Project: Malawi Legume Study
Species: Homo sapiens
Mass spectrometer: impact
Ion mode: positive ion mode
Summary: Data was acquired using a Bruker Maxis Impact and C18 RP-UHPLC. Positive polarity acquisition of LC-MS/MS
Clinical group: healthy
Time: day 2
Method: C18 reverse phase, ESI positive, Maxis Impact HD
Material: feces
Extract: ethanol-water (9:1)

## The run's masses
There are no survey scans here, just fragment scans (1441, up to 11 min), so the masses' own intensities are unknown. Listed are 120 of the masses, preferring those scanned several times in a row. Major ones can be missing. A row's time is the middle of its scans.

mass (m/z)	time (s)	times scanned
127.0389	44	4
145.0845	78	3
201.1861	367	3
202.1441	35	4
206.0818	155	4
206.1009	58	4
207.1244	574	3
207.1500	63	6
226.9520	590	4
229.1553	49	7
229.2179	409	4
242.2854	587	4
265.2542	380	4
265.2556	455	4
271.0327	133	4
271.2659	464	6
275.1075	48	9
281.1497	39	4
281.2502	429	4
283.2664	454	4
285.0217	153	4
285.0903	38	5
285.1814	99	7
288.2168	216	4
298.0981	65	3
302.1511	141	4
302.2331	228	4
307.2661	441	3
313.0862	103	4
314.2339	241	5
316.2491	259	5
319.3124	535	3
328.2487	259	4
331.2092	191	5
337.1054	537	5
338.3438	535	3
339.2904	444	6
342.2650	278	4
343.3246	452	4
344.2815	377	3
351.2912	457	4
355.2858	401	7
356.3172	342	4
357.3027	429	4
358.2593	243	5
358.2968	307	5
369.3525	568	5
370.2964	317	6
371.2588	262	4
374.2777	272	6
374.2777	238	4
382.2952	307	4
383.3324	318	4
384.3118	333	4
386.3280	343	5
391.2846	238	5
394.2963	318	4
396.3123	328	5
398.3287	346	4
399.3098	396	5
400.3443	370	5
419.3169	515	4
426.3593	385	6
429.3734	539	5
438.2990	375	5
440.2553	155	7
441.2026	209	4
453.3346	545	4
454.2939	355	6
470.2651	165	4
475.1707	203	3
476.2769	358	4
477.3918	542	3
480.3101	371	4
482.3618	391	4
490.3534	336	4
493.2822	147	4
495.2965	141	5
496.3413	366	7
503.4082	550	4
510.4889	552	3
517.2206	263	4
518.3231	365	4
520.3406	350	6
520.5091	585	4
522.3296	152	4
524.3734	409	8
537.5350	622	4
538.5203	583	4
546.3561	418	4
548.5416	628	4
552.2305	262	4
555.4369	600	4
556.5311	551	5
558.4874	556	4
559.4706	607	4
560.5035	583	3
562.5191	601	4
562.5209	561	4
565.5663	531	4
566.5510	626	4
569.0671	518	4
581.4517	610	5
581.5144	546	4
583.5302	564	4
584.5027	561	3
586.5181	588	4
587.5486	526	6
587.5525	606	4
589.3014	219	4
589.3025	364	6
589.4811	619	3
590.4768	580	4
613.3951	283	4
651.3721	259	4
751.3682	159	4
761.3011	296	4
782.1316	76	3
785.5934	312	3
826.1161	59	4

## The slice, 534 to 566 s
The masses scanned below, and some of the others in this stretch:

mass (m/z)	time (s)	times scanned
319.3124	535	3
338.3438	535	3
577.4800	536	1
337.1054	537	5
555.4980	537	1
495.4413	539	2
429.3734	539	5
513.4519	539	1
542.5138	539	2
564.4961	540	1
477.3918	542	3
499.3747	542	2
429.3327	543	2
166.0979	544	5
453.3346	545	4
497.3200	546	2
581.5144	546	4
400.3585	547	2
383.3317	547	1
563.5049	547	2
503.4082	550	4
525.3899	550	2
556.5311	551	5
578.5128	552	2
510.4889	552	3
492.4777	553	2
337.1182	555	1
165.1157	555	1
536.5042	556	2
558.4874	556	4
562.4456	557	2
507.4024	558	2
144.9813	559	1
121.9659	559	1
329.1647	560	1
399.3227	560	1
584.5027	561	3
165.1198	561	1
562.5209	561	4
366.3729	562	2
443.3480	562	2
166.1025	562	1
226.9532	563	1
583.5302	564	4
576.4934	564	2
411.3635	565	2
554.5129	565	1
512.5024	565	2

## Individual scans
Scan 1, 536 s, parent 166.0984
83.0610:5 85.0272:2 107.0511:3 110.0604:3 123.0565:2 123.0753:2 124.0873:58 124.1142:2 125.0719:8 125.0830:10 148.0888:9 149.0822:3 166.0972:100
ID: Likely formula C8H11N3O ([M+H]+, ion C8H12N3O+).
Structure candidates for C8H11N3O [M+H]+, most likely first:
- N-(2,5-dimethylpyrimidin-4-yl)acetamide, CC(=O)Nc1nc(C)ncc1C (in silico): 9%
- CC(=O)Nc1cnc(C)nc1C (in silico): 4%
- CC(=O)Nc1nc(C)cnc1C (in silico): 4%
- other: 83%
Assigned peaks:
- 83.0610 C4H7N2+ (C4H5NO lost)
- 110.0604 C6H8NO+ (C2H4N2 lost)
- 123.0565 C6H7N2O+ (C2H5N lost)
- 124.0873 C6H10N3+ (C2H2O lost)
- 125.0719 C6H9N2O+ (C2H3N lost)
- 148.0888 C8H10N3+ (H2O lost)
- 166.0972 precursor

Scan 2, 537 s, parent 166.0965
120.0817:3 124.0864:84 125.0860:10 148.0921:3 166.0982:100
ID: Likely formula C8H11N3O ([M+H]+, ion C8H12N3O+). This scan alone may not settle the call.
Structure candidates for C8H11N3O [M+H]+, most likely first:
- N-(4,6-dimethylpyrimidin-2-yl)acetamide, CC(=O)Nc1nc(C)cc(C)n1: 17%
- other: 83%
Assigned peaks:
- 124.0864 C6H10N3+ (C2H2O lost)
- 166.0982 precursor

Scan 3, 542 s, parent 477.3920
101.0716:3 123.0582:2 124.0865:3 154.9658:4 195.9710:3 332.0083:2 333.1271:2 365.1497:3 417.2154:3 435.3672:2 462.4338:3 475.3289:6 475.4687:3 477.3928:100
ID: The ion is C28H54NaO4+. Another ion of the same compound would help confirm this.

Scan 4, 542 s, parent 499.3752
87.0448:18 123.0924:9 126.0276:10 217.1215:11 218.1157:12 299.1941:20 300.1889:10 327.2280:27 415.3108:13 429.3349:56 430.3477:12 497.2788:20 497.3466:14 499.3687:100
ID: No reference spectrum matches. Tentative formulas, best first: C27H51N2O6+, score 0.15. By mass alone: 123.0924 C7H11N2+, 87.0448 C4H7O2+.

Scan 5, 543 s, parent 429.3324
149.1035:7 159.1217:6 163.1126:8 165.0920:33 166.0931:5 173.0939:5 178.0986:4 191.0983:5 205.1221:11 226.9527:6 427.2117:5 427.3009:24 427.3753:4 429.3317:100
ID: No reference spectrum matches. Formula: undetermined.

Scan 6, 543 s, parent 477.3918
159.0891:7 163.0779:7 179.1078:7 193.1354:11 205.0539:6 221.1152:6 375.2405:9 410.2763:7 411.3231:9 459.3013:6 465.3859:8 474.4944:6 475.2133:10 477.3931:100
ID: Best ion formula, uncertain: C28H54NaO4+. Another ion of the same compound would help confirm this.

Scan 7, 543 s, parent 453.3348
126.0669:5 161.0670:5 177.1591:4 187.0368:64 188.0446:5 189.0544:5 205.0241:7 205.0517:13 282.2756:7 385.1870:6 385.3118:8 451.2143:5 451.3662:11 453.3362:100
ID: Best ion formula, uncertain: C30H45O3+. This scan alone may not settle the call.

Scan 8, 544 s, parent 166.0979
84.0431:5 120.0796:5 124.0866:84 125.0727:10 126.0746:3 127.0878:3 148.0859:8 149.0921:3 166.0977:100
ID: Likely formula C8H11N3O ([M+H]+, ion C8H12N3O+).
Assigned peaks:
- 84.0431 C4H6NO+ (C4H6N2 lost)
- 124.0866 C6H10N3+ (C2H2O lost)
- 125.0727 C6H9N2O+ (C2H3N lost)
- 148.0859 C8H10N3+ (H2O lost)
- 166.0977 precursor

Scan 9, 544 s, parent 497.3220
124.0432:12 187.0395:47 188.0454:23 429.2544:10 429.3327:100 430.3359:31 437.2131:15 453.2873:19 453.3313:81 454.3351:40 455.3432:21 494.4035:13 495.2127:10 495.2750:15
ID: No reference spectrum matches. Formula: undetermined. Mass differences fit CO2 to 453.3313.

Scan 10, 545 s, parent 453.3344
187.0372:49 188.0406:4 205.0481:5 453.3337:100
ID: Best ion formula, uncertain: C28H46NaO3+.
Structure candidates for C28H46O3 [M+Na]+, most likely first:
- Cc1c(O)cc2c(c1C=O)OC(C)(CCCC(C)CCCC(C)CCCC(C)C)CC2: 11%
- Cc1cc(O)c(C=O)c2c1OC(C)(CCCC(C)CCCC(C)CCCC(C)C)CC2: 10%
- CC(=O)c1c(O)ccc2c1OC(C)(CCCC(C)CCCC(C)CCCC(C)C)CC2: 6%
- CC(=O)c1cc2c(cc1O)OC(C)(CCCC(C)CCCC(C)CCCC(C)C)CC2: 4%
- other: 69%
Assigned peaks:
- 187.0372 C9H8NaO3+
- 453.3337 precursor

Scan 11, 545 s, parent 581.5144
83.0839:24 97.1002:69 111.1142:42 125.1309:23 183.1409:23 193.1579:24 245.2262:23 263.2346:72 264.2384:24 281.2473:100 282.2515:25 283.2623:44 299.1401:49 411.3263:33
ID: Best ion formula, uncertain: C36H69O5+.

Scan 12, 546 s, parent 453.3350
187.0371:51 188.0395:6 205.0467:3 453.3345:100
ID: Best ion formula, uncertain: C28H46NaO3+.
Structure candidates for C28H46O3 [M+Na]+, most likely first:
- Cc1c(O)cc2c(c1C=O)OC(C)(CCCC(C)CCCC(C)CCCC(C)C)CC2: 11%
- Cc1cc(O)c(C=O)c2c1OC(C)(CCCC(C)CCCC(C)CCCC(C)C)CC2: 10%
- CC(=O)c1c(O)ccc2c1OC(C)(CCCC(C)CCCC(C)CCCC(C)C)CC2: 6%
- CC(=O)c1cc2c(cc1O)OC(C)(CCCC(C)CCCC(C)CCCC(C)C)CC2: 4%
- other: 69%
Assigned peaks:
- 187.0371 C9H8NaO3+
- 453.3345 precursor

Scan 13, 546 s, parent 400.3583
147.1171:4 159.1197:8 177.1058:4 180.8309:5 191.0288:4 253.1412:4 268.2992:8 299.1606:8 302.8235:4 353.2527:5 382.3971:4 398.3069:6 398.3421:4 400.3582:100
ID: Best ion formula, uncertain: C27H46NO+. Another ion of the same compound would help confirm this.

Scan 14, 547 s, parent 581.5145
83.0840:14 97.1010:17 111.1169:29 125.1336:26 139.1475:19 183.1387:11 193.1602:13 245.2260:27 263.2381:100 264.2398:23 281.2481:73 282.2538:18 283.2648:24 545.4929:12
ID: [M+H]+ of C36H68O5; a weak lead is 12-[(Z,12R)-12-hydroxyoctadec-9-enoyl]oxyoctadecanoic acid, CCCCCCC(O)CC=CCCCCCCCC(=O)OC(CCCCCC)CCCCCCCCCCC(=O)O or something close to it. Class: Fatty Acyls.
Structure candidates for C36H68O5 [M+H]+, most likely first:
- 12-[(Z,12R)-12-hydroxyoctadec-9-enoyl]oxyoctadecanoic acid, CCCCCCC(O)CC=CCCCCCCCC(=O)OC(CCCCCC)CCCCCCCCCCC(=O)O: 24%
- other: 76%
Assigned peaks:
- 83.0840 C6H11+
- 97.1010 C7H13+
- 111.1169 C8H15+
- 125.1336 C9H17+
- 139.1475 C10H19+
- 183.1387 C11H19O2+
- 193.1602 C13H21O+
- 245.2260 C18H29+
- 263.2381 C18H31O+
- 281.2481 C18H33O2+
- 283.2648 C18H35O2+
- 545.4929 C36H65O3+ (2 H2O lost)

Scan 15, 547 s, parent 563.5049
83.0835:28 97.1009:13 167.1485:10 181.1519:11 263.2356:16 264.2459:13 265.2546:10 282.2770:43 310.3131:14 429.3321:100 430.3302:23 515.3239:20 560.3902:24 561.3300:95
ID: Best ion formula, uncertain: C36H67O4+. This scan alone may not settle the call. Much of the strong signal is not assigned to this ion.

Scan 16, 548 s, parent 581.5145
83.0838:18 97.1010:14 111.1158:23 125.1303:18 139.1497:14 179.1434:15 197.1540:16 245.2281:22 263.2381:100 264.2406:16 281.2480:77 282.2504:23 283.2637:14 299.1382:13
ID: [M+H]+ of C36H68O5; a weak lead is 12-[(Z,12R)-12-hydroxyoctadec-9-enoyl]oxyoctadecanoic acid, CCCCCCC(O)CC=CCCCCCCCC(=O)OC(CCCCCC)CCCCCCCCCCC(=O)O or something close to it. Class: Fatty Acyls.
Structure candidates for C36H68O5 [M+H]+, most likely first:
- 12-[(Z,12R)-12-hydroxyoctadec-9-enoyl]oxyoctadecanoic acid, CCCCCCC(O)CC=CCCCCCCCC(=O)OC(CCCCCC)CCCCCCCCCCC(=O)O: 24%
- other: 76%
Assigned peaks:
- 97.1010 C7H13+
- 111.1158 C8H15+
- 139.1497 C10H19+
- 179.1434 C12H19O+
- 197.1540 C12H21O2+
- 245.2281 C18H29+
- 263.2381 C18H31O+
- 281.2480 C18H33O2+
- 283.2637 C18H35O2+

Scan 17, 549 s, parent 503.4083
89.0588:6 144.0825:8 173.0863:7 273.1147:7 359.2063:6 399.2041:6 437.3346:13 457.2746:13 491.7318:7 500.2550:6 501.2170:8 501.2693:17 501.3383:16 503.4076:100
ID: The ion is C30H56NaO4+. Another ion of the same compound would help confirm this.

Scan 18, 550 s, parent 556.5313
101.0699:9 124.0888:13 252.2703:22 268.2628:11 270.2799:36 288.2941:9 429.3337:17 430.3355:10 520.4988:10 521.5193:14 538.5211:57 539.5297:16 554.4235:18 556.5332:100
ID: Best ion formula, uncertain: C34H70NO4+.

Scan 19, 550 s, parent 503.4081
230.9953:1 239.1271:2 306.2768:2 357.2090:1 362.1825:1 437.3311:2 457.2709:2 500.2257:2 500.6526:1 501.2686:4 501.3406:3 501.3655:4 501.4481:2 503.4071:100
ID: The ion is C30H56NaO4+. Another ion of the same compound would help confirm this.

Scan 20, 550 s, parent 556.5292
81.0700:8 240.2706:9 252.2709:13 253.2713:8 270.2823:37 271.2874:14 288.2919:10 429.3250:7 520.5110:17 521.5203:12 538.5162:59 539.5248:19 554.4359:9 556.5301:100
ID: Likely formula C34H69NO4 ([M+H]+, ion C34H70NO4+).
Assigned peaks:
- 81.0700 C6H9+
- 240.2706 C16H34N+
- 252.2709 C17H34N+
- 270.2823 C17H36NO+
- 288.2919 C17H38NO2+
- 520.5110 C34H66NO2+ (2 H2O lost)
- 538.5162 C34H68NO3+ (H2O lost)
- 556.5301 precursor

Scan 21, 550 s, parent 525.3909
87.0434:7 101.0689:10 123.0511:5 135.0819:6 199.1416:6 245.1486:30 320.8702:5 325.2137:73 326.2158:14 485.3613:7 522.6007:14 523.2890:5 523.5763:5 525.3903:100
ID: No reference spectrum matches. Formula: undetermined. By mass alone: 87.0434 C4H7O2+.

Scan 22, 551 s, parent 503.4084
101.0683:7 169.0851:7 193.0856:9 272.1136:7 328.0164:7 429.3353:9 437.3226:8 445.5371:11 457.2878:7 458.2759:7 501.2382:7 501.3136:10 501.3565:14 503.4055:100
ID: The ion is C30H56NaO4+. Another ion of the same compound would help confirm this.

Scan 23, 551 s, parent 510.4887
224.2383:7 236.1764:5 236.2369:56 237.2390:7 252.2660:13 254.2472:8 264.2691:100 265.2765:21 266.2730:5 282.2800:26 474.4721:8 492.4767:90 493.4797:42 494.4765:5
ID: ceramide; Cer 32:1;O2; C32H63NO3; [M+H]+.
Assigned peaks:
- 224.2383 C15H30N+
- 236.2369 C16H30N+
- 254.2472 C16H32NO+
- 264.2691 C18H34N+
- 282.2800 C18H36NO+
- 474.4721 C32H60NO+ (2 H2O lost)
- 492.4767 C32H62NO2+ (H2O lost)

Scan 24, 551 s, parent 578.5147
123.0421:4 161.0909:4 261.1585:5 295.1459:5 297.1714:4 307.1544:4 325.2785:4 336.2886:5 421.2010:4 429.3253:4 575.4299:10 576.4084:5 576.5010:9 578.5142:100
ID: Appears at about the same time as scan 20, and the two masses fit one molecule, C34H69NO4, as [M+H]+ there and [M+Na]+ here. The ion is then C34H69NNaO4+.

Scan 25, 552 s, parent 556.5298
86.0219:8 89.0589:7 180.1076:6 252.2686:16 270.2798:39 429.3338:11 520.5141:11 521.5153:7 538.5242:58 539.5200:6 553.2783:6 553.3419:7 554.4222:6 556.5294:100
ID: A weak lead: Cer 34:0;O3, C34H69NO4, [M+H]+.
Assigned peaks:
- 252.2686 C17H34N+
- 270.2798 C17H36NO+
- 520.5141 C34H66NO2+ (2 H2O lost)
- 538.5242 C34H68NO3+ (H2O lost)
- 556.5294 precursor

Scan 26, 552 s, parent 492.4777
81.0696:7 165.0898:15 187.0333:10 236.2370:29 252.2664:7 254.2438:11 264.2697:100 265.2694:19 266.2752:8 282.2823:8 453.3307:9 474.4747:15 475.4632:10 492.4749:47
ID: Elutes with scan 23, and together they fit one molecule, C32H63NO3, as [M+H]+ there and [M+H-H2O]+ here. That would make the ion C32H62NO2+.
Assigned peaks:
- 81.0696 C6H9+
- 165.0898 C10H13O2+
- 236.2370 C16H30N+
- 252.2664 C17H34N+
- 264.2697 C18H34N+
- 282.2823 C18H36NO+
- 492.4749 precursor

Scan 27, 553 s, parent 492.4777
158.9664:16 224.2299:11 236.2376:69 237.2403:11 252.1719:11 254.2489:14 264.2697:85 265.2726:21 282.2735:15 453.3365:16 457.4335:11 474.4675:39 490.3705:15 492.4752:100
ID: Appears at about the same time as scan 23, and together they fit one molecule, C32H63NO3, as [M+H]+ there and [M+H-H2O]+ here. So this ion is probably C32H62NO2+.
Assigned peaks:
- 236.2376 C16H30N+
- 254.2489 C16H32NO+
- 264.2697 C18H34N+
- 474.4675 C32H60NO+ (H2O lost)
- 492.4752 precursor

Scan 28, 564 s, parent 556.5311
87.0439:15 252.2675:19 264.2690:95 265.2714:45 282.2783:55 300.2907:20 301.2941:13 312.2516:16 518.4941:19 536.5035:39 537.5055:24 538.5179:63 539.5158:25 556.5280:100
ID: A weak lead: Cer 34:0;O3, C34H69NO4, [M+H]+.
Assigned peaks:
- 87.0439 C4H7O2+
- 252.2675 C17H34N+
- 264.2690 C18H34N+
- 282.2783 C18H36NO+
- 300.2907 C18H38NO2+
- 538.5179 C34H68NO3+ (H2O lost)
- 556.5280 precursor

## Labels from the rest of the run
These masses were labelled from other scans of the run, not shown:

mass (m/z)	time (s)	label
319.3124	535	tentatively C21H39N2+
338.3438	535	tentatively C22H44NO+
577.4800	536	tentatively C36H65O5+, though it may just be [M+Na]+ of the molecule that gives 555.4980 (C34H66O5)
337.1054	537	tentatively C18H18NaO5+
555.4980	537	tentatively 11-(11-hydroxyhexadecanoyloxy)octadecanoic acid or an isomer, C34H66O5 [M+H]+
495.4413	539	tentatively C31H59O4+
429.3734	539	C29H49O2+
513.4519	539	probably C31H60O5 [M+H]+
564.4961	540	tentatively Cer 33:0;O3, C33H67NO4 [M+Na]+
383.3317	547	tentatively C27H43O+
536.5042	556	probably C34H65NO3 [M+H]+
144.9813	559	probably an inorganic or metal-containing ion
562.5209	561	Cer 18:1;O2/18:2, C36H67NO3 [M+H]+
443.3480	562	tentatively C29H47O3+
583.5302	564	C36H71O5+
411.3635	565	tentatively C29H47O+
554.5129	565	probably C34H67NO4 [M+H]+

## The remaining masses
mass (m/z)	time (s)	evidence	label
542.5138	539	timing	probably [M+H]+ of the molecule that gives 564.4961 (tentatively Cer 33:0;O3)
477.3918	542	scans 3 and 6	probably C28H54NaO4+
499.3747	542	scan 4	unassigned
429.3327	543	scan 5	unassigned
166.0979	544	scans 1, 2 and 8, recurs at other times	probably C8H11N3O [M+H]+ (perhaps background, or a peak's tail)
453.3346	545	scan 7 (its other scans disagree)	tentatively C30H45O3+
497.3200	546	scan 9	unassigned
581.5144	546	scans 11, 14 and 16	tentatively 12-[(Z,12R)-12-hydroxyoctadec-9-enoyl]oxyoctadecanoic acid or an isomer, C36H68O5 [M+H]+
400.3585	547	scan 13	tentatively C27H46NO+
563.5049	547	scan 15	tentatively C36H67O4+ (the spectrum may be mixed)
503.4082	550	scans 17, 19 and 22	probably C30H56NaO4+
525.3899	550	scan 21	unassigned
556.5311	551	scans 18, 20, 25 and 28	tentatively Cer 34:0;O3, C34H69NO4 [M+H]+
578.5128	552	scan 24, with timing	probably [M+Na]+ of the molecule that gives 556.5311 (tentatively Cer 34:0;O3)
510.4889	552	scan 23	Cer 32:1;O2, C32H63NO3 [M+H]+
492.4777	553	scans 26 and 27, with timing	probably [M+H-H2O]+ of the molecule that gives 510.4889 (Cer 32:1;O2)
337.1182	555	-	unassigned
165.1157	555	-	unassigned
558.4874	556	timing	probably [M+Na]+ of the molecule that gives 536.5042 (C34H65NO3)
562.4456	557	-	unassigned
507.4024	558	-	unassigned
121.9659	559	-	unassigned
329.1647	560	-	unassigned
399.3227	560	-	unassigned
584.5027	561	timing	probably [M+Na]+ of the molecule that gives 562.5209 (Cer 18:1;O2/18:2)
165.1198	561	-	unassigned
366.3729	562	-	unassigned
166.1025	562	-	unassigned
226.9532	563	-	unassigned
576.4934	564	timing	probably [M+Na]+ of the molecule that gives 554.5129 (C34H67NO4)
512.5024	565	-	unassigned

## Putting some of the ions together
- At 540 s, 2 masses probably come from one molecule, tentatively Cer 33:0;O3 (C33H67NO4): 564.4961 [M+Na]+ and 542.5138 [M+H]+.
- At 551 s, 2 masses probably come from one molecule, tentatively Cer 34:0;O3 (C34H69NO4): 556.5311 [M+H]+ and 578.5128 [M+Na]+.
- At 552 s, 2 masses probably come from one molecule, Cer 32:1;O2 (C32H63NO3): 510.4889 [M+H]+ and 492.4777 [M+H-H2O]+.
- At 556 s, 2 masses probably come from one molecule, C34H65NO3: 536.5042 [M+H]+ and 558.4874 [M+Na]+.
- At 561 s, 2 masses probably come from one molecule, Cer 18:1;O2/18:2 (C36H67NO3): 562.5209 [M+H]+ and 584.5027 [M+Na]+.
- At 565 s, 2 masses probably come from one molecule, C34H67NO4: 554.5129 [M+H]+ and 576.4934 [M+Na]+.